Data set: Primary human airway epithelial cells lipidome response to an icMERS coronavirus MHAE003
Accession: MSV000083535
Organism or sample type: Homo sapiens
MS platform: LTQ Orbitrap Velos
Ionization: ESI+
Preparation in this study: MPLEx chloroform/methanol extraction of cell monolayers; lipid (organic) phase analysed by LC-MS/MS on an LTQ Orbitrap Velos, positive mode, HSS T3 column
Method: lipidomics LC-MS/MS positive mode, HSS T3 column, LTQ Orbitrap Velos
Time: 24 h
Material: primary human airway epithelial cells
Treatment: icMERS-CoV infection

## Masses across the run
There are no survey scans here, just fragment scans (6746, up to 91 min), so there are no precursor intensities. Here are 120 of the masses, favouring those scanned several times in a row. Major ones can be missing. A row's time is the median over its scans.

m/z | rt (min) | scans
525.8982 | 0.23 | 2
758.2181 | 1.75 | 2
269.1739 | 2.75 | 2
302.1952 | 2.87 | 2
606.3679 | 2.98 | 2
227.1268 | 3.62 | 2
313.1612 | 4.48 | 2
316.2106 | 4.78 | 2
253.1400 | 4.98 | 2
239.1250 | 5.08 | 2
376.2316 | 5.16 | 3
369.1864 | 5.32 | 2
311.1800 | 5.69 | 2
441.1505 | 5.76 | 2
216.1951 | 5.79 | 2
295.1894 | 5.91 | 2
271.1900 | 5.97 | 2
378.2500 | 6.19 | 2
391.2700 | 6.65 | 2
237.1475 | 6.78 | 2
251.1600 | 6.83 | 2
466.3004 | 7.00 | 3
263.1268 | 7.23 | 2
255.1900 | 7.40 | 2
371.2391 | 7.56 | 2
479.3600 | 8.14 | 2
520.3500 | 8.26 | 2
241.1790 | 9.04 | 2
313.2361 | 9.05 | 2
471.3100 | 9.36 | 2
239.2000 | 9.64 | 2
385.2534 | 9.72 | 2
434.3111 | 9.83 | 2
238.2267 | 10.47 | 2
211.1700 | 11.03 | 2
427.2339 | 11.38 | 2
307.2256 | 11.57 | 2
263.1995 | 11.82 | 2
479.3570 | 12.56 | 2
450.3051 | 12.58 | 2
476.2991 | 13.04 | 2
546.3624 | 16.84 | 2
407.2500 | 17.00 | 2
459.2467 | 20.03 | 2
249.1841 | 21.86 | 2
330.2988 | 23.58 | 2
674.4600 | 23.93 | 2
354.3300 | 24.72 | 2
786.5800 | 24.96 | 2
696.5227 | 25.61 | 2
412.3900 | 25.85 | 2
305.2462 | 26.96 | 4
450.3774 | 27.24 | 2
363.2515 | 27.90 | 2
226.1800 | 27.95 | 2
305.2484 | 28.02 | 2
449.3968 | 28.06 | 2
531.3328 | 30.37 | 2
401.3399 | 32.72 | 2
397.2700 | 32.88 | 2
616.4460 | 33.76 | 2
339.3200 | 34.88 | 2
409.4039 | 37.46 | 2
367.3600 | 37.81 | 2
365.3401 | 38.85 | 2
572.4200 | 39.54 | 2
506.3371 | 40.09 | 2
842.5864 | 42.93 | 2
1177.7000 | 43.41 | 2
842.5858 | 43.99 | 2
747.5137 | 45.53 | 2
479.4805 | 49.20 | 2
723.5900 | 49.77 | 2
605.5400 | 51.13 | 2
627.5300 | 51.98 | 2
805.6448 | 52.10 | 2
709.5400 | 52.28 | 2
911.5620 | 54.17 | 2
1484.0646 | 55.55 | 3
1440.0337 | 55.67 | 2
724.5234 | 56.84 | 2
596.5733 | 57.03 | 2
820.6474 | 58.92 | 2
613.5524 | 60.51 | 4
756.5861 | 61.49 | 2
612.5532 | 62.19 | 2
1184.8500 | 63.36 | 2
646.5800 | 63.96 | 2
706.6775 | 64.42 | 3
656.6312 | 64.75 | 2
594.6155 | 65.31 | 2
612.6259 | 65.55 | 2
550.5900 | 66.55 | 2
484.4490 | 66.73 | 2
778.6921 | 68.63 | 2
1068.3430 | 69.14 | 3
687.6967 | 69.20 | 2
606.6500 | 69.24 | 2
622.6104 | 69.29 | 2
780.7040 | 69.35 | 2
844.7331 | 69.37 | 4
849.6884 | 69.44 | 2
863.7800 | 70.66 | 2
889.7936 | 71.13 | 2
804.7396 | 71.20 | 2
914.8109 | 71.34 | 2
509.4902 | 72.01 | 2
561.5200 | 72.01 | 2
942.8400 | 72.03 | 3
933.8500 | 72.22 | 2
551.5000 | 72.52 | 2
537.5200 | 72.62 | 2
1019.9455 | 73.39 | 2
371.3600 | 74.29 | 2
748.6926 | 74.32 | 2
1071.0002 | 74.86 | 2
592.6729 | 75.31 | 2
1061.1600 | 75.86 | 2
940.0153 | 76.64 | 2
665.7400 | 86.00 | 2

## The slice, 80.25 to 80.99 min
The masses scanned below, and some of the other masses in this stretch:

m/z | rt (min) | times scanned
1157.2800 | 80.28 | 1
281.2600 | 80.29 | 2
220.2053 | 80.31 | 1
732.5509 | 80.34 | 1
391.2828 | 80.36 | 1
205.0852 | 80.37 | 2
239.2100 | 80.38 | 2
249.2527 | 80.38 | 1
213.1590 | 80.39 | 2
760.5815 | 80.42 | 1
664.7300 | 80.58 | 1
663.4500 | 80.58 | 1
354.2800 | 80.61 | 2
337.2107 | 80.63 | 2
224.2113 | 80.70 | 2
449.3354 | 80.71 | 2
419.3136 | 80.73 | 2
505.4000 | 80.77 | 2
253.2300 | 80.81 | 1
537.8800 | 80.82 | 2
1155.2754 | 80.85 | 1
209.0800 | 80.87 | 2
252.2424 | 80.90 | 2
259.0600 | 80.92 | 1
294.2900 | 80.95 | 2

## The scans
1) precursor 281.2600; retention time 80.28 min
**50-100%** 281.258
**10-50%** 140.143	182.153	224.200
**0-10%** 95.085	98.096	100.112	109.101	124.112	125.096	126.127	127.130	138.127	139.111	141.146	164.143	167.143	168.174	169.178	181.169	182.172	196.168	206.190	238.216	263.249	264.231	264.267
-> Ion C17H33N2O+, likely [M+H]+ of C17H32N2O; structure open. Confidence 0.73.
Peak assignments: 95.085 C7H11+; 98.096 C6H12N+; 100.112 C6H14N+; 109.101 C8H13+; 124.112 C8H14N+; 125.096 C8H13O+; 126.127 C8H16N+; 138.127 C9H16N+; 139.111 C9H15O+; 140.143 C9H18N+; 164.143 C11H18N+; 167.143 C11H19O+; 168.174 C11H22N+; 181.169 C11H21N2+; 182.153 C11H20NO+ (loss of C6H13N); 206.190 C14H24N+ (loss of C3H9NO); 224.200 C14H26NO+ (loss of C3H7N); 238.216 C15H28NO+ (loss of C2H5N); 264.231 C17H30NO+ (loss of NH3); 281.258 precursor

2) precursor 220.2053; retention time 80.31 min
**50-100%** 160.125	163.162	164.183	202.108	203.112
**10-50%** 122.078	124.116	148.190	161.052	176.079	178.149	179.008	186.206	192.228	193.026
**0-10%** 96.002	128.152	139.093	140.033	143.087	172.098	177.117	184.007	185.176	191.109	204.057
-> Best ion formula, uncertain: C15H26N+. Much of the strong signal is not assigned to this ion.

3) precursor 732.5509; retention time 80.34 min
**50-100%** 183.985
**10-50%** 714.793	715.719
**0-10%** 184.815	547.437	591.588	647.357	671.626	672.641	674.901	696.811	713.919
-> Best ion formula, uncertain: C40H79NO8P+. A better scan would help confirm this. Much of the strong signal is not assigned to this ion.

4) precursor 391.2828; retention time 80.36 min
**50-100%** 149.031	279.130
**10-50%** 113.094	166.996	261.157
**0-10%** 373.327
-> Best ion formula, uncertain: C24H39O4+. A better scan would help confirm this. Much of the strong signal is not assigned to this ion.

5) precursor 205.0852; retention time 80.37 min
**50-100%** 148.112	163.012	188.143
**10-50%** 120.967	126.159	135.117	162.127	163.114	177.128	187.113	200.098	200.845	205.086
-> No formula scored well. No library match.

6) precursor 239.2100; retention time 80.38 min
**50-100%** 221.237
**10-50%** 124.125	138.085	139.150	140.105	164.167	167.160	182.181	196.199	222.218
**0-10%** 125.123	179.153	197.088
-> Composition C14H27N2O+; not identified further. A better scan would help confirm this. Much of the strong signal is not assigned to this ion.

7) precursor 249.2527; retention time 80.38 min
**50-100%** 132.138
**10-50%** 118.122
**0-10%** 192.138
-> By mass alone: 132.138 C7H18NO+, 118.122 C6H16NO+. No formula scored well. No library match.

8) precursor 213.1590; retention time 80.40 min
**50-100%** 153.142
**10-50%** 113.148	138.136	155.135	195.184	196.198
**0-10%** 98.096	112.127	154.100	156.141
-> Best ion formula, uncertain: C11H21N2O2+. Much of the strong signal is not assigned to this ion.

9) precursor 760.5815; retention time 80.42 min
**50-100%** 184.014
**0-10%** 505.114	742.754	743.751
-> Best ion formula, uncertain: C42H83NO8P+. Confidence 0.60.

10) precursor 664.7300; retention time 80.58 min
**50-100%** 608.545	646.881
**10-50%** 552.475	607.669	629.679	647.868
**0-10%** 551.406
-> Likely inorganic or metal-containing ion. Confidence 0.80.

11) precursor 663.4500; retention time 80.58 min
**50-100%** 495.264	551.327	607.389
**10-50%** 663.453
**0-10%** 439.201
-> Likely Tris(2,4-di-tert-butylphenyl)phosphate, CC(C)(C)c1ccc(OP(=O)(Oc2ccc(C(C)(C)C)cc2C(C)(C)C)Oc2ccc(C(C)(C)C)cc2C(C)(C)C)c(C(C)(C)C)c1 (C42H63O4P, [M+H]+). Confidence 0.80. Likely class: Organic phosphoric acids and derivatives.
Peak assignments: 439.201 C26H32O4P+; 495.264 C30H40O4P+; 551.327 C34H48O4P+; 607.389 C38H56O4P+ (loss of C4H8); 663.453 precursor
Candidates for C42H63O4P [M+H]+, with the chance of each: Tris(2,4-di-tert-butylphenyl)phosphate, CC(C)(C)c1ccc(OP(=O)(Oc2ccc(C(C)(C)C)cc2C(C)(C)C)Oc2ccc(C(C)(C)C)cc2C(C)(C)C)c(C(C)(C)C)c1 (80%); tris(3,5-ditert-butylphenyl) phosphate, CC(C)(C)c1cc(OP(=O)(Oc2cc(C(C)(C)C)cc(C(C)(C)C)c2)Oc2cc(C(C)(C)C)cc(C(C)(C)C)c2)cc(C(C)(C)C)c1 (4%); none of these (16%)

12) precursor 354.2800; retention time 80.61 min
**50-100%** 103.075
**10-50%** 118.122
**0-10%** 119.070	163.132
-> By mass alone: 119.070 C5H11O3+, 118.122 C6H16NO+. No formula scored well. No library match.

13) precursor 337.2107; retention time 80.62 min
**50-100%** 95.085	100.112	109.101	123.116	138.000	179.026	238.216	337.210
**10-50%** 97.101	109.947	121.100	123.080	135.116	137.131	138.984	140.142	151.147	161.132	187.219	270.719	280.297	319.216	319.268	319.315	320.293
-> By mass alone: 161.132 C12H17+, 151.147 C11H19+, 135.116 C10H15+, 123.116 C9H15+, 121.100 C9H13+, 109.101 C8H13+, 100.112 C6H14N+, 97.101 C7H13+, 95.085 C7H11+. No formula scored well. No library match.

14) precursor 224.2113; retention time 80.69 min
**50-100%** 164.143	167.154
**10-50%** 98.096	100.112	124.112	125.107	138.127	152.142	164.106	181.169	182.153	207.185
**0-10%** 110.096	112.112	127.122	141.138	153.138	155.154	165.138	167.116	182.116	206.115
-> Ion C13H26N3+, likely [M+H]+ of C13H25N3; structure open. Confidence 0.87.
Peak assignments: 98.096 C6H12N+; 100.112 C6H14N+; 110.096 C7H12N+; 112.112 C7H14N+; 124.112 C8H14N+; 125.107 C7H13N2+ (loss of C6H13N); 127.122 C7H15N2+ (loss of C6H11N); 138.127 C9H16N+ (loss of C4H10N2); 141.138 C8H17N2+ (loss of C5H9N); 152.142 C10H18N+ (loss of C3H8N2); 153.138 C9H17N2+ (loss of C4H9N); 155.154 C9H19N2+ (loss of C4H7N); 164.143 C11H18N+ (loss of C2H8N2); 165.138 C10H17N2+ (loss of C3H9N); 167.154 C10H19N2+ (loss of C3H7N); 181.169 C11H21N2+ (loss of C2H5N); 207.185 C13H23N2+ (loss of NH3)
Candidates for C13H25N3 [M+H]+, with the chance of each: CC(C)C1N2CC3(C)CN1CC(C)(C2)C3N (11%); none of these (89%)

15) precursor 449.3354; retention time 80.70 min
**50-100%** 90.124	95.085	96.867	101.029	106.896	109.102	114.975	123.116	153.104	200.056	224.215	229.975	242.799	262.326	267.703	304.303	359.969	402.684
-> Best ion formula, uncertain: C26H45N2O4+.

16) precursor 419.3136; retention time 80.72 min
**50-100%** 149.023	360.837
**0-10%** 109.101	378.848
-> Ion C26H43O4+, likely [M+H]+ of C26H42O4; structure open. Much of the strong signal is not assigned to this ion.

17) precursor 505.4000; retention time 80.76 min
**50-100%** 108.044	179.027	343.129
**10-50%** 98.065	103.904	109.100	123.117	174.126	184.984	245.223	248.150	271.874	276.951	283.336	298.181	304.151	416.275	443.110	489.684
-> By mass alone: 123.117 C9H15+, 109.100 C8H13+. No formula scored well. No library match.

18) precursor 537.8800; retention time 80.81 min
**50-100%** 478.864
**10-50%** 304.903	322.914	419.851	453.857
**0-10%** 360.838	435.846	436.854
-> Likely inorganic or metal-containing ion. Confidence 0.80.

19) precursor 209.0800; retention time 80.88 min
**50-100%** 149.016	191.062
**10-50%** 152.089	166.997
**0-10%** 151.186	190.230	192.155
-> Best ion formula, uncertain: C11H13O4+. A better scan would help confirm this. Much of the strong signal is not assigned to this ion.

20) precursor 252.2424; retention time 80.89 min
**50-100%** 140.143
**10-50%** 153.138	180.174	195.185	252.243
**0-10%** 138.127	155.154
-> Ion C15H30N3+, likely [M+H]+ of C15H29N3; structure open. Confidence 0.98.
Peak assignments: 138.127 C9H16N+; 140.143 C9H18N+; 153.138 C9H17N2+ (loss of C6H13N); 155.154 C9H19N2+ (loss of C6H11N); 180.174 C12H22N+ (loss of C3H8N2); 195.185 C12H23N2+ (loss of C3H7N); 252.243 precursor

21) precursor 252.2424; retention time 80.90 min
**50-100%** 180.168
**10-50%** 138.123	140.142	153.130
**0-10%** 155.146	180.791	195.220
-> Composition C15H30N3+; not identified further. A better scan would help confirm this. Much of the strong signal is not assigned to this ion.

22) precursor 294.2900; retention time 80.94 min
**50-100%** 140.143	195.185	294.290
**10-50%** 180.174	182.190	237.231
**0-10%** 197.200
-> Ion C18H36N3+, likely [M+H]+ of C18H35N3; structure open. Confidence 0.87.
Peak assignments: 140.143 C9H18N+; 180.174 C12H22N+; 182.190 C12H24N+; 195.185 C12H23N2+ (loss of C6H13N); 197.200 C12H25N2+ (loss of C6H11N); 237.231 C15H29N2+ (loss of C3H7N); 294.290 precursor

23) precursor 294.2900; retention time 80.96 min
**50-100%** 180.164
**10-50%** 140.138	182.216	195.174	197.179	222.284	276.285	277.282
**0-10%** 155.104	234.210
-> Composition C18H36N3+; not identified further. A better scan would help confirm this. Much of the strong signal is not assigned to this ion.

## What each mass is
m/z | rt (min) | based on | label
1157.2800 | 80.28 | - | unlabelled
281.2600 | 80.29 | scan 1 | probably C17H32N2O [M+H]+
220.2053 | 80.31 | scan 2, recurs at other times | tentatively C15H26N+ (the spectrum may be mixed) (perhaps background, or a peak's tail)
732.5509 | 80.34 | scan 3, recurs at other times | tentatively C40H79NO8P+ (the spectrum may be mixed) (perhaps background, or a peak's tail)
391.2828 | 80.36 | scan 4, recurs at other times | tentatively C24H39O4+ (the spectrum may be mixed) (perhaps background, or a peak's tail)
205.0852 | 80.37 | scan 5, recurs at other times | unlabelled (perhaps background, or a peak's tail)
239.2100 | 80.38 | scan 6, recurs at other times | probably C14H27N2O+ (the spectrum may be mixed) (perhaps background, or a peak's tail)
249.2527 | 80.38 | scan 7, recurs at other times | unlabelled (perhaps background, or a peak's tail)
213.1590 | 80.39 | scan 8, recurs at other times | tentatively C11H21N2O2+ (the spectrum may be mixed) (perhaps background, or a peak's tail)
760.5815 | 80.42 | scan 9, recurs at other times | tentatively C42H83NO8P+ (perhaps background, or a peak's tail)
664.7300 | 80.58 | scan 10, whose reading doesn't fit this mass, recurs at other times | unlabelled (perhaps background, or a peak's tail)
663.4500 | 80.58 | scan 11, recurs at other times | likely Tris(2,4-di-tert-butylphenyl)phosphate, C42H63O4P [M+H]+, usually a lab contaminant (perhaps background, or a peak's tail)
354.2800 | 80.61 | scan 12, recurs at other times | unlabelled (perhaps background, or a peak's tail)
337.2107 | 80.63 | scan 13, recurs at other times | unlabelled (perhaps background, or a peak's tail)
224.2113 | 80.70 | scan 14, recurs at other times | probably C13H25N3 [M+H]+ (perhaps background, or a peak's tail)
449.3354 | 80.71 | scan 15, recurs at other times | tentatively C26H45N2O4+ (perhaps background, or a peak's tail)
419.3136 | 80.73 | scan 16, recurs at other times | probably C26H42O4 [M+H]+ (the spectrum may be mixed) (perhaps background, or a peak's tail)
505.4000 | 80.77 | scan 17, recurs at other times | unlabelled (perhaps background, or a peak's tail)
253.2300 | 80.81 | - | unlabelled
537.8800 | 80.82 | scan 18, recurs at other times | probably an inorganic or metal-containing ion (perhaps background, or a peak's tail)
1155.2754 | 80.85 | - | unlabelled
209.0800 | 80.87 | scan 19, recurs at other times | tentatively C11H13O4+ (the spectrum may be mixed) (perhaps background, or a peak's tail)
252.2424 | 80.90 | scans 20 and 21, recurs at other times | probably C15H29N3 [M+H]+ (perhaps background, or a peak's tail)
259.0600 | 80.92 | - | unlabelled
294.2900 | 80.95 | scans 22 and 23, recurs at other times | probably C18H35N3 [M+H]+ (perhaps background, or a peak's tail)